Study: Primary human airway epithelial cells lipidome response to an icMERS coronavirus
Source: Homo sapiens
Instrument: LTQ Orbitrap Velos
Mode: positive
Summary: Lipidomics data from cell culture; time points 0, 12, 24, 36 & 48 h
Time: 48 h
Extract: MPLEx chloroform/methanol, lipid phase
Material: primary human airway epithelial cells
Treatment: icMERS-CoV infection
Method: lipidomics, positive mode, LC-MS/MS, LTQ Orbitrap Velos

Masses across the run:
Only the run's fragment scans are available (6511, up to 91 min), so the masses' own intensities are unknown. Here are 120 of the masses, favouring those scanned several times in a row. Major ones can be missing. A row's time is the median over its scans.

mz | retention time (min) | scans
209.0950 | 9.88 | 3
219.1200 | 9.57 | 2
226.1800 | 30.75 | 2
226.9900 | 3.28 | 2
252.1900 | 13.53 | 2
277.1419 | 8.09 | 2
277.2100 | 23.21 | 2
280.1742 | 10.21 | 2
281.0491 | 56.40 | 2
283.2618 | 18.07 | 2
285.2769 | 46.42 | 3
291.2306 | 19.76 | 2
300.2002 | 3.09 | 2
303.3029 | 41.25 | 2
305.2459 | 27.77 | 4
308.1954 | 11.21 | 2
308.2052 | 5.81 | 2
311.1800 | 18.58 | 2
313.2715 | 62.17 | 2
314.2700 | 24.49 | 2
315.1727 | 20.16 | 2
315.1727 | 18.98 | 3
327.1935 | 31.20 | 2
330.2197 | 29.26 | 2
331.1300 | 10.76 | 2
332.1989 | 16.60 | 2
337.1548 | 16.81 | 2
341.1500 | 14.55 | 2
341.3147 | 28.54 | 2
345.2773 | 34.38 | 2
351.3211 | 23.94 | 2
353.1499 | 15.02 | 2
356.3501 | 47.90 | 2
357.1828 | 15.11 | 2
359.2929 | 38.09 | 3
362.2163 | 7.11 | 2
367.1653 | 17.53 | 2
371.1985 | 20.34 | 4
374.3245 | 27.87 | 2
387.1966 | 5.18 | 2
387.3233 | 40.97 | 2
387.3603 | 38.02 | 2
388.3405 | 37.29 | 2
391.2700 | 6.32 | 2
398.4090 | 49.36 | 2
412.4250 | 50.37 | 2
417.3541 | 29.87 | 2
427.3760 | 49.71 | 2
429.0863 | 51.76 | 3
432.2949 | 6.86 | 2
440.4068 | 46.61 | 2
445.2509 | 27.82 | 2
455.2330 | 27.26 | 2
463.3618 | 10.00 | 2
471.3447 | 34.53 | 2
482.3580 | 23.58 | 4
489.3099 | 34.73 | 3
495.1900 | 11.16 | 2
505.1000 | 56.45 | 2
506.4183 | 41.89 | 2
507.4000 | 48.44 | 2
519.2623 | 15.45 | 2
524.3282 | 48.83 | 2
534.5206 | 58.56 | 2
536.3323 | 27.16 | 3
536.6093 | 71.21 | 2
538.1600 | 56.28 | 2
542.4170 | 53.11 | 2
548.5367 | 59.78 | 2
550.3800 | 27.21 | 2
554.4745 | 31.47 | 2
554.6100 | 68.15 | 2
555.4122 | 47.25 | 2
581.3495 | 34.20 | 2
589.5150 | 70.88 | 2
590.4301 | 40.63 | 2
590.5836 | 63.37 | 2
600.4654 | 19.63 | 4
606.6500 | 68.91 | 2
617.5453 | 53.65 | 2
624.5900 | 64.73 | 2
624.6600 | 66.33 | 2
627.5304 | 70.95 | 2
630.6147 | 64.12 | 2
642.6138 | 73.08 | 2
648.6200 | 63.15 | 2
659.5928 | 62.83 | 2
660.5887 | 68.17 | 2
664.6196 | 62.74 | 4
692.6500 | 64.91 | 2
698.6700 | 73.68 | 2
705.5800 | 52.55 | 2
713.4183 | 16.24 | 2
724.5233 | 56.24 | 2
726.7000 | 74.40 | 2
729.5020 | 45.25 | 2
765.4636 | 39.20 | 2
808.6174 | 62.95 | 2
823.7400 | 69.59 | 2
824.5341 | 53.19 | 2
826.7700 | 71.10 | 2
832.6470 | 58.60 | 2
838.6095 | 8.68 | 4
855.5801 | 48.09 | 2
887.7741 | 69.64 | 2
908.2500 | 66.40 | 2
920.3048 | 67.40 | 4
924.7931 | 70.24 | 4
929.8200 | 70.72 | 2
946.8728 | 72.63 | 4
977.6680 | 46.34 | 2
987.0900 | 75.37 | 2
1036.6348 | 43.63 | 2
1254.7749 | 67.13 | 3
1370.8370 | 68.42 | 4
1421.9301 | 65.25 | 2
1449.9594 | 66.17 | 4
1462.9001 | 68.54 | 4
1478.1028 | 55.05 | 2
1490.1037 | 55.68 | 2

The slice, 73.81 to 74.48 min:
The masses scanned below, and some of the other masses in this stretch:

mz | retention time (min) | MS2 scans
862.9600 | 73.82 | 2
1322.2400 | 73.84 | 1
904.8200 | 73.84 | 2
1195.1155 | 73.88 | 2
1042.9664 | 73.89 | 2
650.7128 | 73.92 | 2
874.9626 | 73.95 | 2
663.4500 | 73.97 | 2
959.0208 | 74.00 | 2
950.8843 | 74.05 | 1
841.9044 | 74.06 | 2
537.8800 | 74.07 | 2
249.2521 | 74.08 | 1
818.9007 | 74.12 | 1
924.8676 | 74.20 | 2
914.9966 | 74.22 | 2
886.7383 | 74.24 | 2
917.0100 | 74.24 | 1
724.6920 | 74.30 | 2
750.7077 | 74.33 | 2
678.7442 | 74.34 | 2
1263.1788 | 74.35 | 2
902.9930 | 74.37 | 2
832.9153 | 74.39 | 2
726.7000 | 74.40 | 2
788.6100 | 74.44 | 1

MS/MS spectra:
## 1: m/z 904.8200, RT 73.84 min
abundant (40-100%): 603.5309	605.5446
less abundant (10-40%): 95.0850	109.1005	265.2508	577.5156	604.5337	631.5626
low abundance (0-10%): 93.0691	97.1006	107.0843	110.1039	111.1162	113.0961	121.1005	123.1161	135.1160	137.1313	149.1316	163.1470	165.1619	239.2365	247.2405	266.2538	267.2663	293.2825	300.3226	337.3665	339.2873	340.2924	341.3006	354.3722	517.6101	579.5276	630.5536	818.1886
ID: Small ions: 135.1160 C10H15+, 123.1161 C9H15+, 121.1005 C9H13+, 109.1005 C8H13+, 97.1006 C7H13+, 95.0850 C7H11+.

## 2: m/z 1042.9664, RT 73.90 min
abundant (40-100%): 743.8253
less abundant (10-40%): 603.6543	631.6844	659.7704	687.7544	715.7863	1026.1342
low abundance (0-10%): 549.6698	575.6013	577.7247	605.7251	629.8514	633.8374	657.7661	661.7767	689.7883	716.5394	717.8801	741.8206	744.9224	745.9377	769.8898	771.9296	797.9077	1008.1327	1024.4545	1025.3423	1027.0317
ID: Ion formula probably C67H128NO6+.

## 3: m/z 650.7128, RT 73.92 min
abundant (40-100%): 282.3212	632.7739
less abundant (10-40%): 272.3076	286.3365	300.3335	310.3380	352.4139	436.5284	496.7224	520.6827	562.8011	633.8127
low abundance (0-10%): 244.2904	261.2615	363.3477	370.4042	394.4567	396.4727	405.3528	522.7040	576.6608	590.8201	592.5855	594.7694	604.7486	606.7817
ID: The ion is C44H92NO+. A better scan would help confirm this.

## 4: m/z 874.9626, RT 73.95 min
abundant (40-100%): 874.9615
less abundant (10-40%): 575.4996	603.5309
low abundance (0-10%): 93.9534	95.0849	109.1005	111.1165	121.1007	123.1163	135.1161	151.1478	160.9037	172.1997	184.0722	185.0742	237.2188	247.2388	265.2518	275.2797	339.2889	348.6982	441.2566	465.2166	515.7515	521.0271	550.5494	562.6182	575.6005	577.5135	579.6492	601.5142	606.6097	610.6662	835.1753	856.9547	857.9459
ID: Neutral losses: H2O to 856.9547. Small ions: 151.1478 C11H19+, 135.1161 C10H15+, 123.1163 C9H15+, 121.1007 C9H13+, 111.1165 C8H15+, 109.1005 C8H13+, 95.0849 C7H11+.

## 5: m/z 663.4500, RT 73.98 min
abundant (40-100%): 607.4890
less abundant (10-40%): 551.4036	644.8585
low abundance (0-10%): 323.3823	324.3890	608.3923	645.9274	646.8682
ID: The ion is C42H64O4P+. A better scan would help confirm this.

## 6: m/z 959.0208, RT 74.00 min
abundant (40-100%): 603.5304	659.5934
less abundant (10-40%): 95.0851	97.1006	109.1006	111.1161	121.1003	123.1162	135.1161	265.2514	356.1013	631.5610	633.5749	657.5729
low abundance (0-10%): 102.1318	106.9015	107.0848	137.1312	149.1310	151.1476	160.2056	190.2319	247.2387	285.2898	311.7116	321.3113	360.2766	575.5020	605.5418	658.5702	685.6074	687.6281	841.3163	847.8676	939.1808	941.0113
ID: Small ions: 151.1476 C11H19+, 149.1310 C11H17+, 137.1312 C10H17+, 135.1161 C10H15+, 123.1162 C9H15+, 121.1003 C9H13+, 111.1161 C8H15+, 109.1006 C8H13+, 107.0848 C8H11+, 97.1006 C7H13+, 95.0851 C7H11+.

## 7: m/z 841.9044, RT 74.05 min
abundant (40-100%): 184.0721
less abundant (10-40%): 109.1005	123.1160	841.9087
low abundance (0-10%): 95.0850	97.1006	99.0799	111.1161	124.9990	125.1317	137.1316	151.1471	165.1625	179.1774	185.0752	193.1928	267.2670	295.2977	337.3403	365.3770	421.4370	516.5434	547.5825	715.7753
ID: Small ions: 151.1471 C11H19+, 137.1316 C10H17+, 123.1160 C9H15+, 111.1161 C8H15+, 109.1005 C8H13+, 97.1006 C7H13+, 95.0850 C7H11+.

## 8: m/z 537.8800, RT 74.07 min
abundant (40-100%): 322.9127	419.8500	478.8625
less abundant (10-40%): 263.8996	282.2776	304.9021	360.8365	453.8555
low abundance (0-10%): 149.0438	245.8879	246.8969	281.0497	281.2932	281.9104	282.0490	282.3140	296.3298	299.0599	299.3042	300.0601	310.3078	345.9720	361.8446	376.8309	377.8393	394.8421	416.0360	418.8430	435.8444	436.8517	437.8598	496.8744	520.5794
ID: Likely inorganic or metal-containing ion. Confidence 0.80.

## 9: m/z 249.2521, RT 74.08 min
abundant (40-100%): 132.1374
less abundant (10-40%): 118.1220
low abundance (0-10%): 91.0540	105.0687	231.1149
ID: Small ions: 132.1374 C7H18NO+, 118.1220 C6H16NO+.

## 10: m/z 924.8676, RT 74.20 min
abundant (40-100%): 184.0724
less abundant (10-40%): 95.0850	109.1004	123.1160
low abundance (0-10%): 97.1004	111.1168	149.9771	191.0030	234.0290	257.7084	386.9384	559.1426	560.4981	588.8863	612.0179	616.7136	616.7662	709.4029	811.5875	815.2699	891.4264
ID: Small ions: 123.1160 C9H15+, 111.1168 C8H15+, 109.1004 C8H13+, 97.1004 C7H13+, 95.0850 C7H11+.

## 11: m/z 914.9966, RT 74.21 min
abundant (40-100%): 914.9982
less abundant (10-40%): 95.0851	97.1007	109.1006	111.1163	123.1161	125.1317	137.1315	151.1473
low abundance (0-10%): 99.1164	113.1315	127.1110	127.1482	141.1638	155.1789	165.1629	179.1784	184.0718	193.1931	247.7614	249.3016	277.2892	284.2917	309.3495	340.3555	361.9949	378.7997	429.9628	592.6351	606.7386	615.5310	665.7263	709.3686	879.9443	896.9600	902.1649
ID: Small ions: 165.1629 C12H21+, 151.1473 C11H19+, 137.1315 C10H17+, 125.1317 C9H17+, 123.1161 C9H15+, 111.1163 C8H15+, 109.1006 C8H13+, 99.1164 C7H15+, 97.1007 C7H13+, 95.0851 C7H11+.

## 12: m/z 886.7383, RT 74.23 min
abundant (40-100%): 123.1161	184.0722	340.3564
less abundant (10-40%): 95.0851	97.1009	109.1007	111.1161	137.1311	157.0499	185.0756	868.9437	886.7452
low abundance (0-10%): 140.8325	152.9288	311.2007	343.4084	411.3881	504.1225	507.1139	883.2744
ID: Small ions: 137.1311 C10H17+, 123.1161 C9H15+, 111.1161 C8H15+, 109.1007 C8H13+, 97.1009 C7H13+, 95.0851 C7H11+.

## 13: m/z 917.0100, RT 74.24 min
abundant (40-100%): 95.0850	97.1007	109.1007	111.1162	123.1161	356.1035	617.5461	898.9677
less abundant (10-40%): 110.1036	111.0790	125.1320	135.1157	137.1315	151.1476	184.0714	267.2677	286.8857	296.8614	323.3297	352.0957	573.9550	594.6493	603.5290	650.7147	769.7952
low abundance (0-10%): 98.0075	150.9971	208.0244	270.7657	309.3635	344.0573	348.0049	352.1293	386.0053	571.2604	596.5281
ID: Small ions: 151.1476 C11H19+, 137.1315 C10H17+, 135.1157 C10H15+, 125.1320 C9H17+, 123.1161 C9H15+, 111.1162 C8H15+, 109.1007 C8H13+, 97.1007 C7H13+, 95.0850 C7H11+.

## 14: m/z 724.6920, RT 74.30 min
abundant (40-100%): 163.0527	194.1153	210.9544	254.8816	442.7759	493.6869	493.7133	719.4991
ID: Ion formula probably C49H90NO2+. A better scan would help confirm this.

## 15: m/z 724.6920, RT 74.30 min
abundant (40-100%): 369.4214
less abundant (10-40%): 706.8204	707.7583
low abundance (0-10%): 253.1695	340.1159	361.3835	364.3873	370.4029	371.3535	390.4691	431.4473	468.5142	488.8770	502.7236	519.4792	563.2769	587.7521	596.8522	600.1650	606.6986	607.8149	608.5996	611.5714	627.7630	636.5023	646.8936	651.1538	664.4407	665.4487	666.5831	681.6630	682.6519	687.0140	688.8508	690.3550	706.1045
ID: Ion formula probably C49H90NO2+. A better scan would help confirm this. Some main peaks are unassigned, so the spectrum may be mixed.

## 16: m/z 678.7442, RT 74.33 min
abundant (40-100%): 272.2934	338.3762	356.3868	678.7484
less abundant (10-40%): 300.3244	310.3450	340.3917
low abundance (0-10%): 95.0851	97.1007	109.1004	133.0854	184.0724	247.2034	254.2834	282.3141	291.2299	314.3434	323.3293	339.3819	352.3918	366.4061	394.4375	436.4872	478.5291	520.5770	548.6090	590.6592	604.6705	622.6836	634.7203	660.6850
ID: Formula candidates: C46H96NO+, score 0.57. Assuming C46H96NO+: assigned product ions: 356.3868 C23H50NO+, 352.3918 C24H50N+, 340.3917 C23H50N+, 338.3762 C23H48N+, 310.3450 C21H44N+, 300.3244 C19H42NO+, 282.3141 C19H40N+, 272.2934 C17H38NO+.

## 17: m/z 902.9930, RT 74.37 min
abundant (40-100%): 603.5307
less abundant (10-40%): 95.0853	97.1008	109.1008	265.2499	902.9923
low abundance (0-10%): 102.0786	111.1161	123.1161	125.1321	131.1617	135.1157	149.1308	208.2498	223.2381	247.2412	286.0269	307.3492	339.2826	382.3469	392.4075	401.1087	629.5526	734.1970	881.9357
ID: Small ions: 135.1157 C10H15+, 125.1321 C9H17+, 111.1161 C8H15+, 109.1008 C8H13+, 97.1008 C7H13+, 95.0853 C7H11+.

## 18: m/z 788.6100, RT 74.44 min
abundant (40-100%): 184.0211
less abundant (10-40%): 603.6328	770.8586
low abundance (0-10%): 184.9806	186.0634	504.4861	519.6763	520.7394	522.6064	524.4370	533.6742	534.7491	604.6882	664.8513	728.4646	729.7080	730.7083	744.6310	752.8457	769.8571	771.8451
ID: Ion formula probably C44H87NO8P+.

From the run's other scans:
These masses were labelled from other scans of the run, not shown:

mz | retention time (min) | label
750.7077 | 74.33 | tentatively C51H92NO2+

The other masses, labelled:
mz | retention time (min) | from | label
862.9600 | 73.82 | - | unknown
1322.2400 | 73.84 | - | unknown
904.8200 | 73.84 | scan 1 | unknown
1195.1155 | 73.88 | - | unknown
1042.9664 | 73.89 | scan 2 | tentatively C67H128NO6+
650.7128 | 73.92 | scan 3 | probably C44H92NO+
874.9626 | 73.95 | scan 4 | unknown
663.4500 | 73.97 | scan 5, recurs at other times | probably C42H64O4P+ (perhaps background, or a peak's tail)
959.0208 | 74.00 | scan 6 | unknown
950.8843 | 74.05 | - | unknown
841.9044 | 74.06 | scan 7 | unknown
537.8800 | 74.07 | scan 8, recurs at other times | probably an inorganic or metal-containing ion (perhaps background, or a peak's tail)
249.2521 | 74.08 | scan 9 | unknown
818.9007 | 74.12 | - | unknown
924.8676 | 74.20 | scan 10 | unknown
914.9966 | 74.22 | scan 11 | unknown
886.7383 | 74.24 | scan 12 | unknown
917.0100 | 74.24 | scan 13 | unknown
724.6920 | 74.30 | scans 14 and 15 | tentatively C49H90NO2+
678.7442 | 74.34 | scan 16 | unknown
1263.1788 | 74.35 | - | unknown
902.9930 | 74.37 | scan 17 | unknown
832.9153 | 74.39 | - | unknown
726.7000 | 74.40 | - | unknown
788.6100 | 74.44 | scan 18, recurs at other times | tentatively C44H87NO8P+ (perhaps background, or a peak's tail)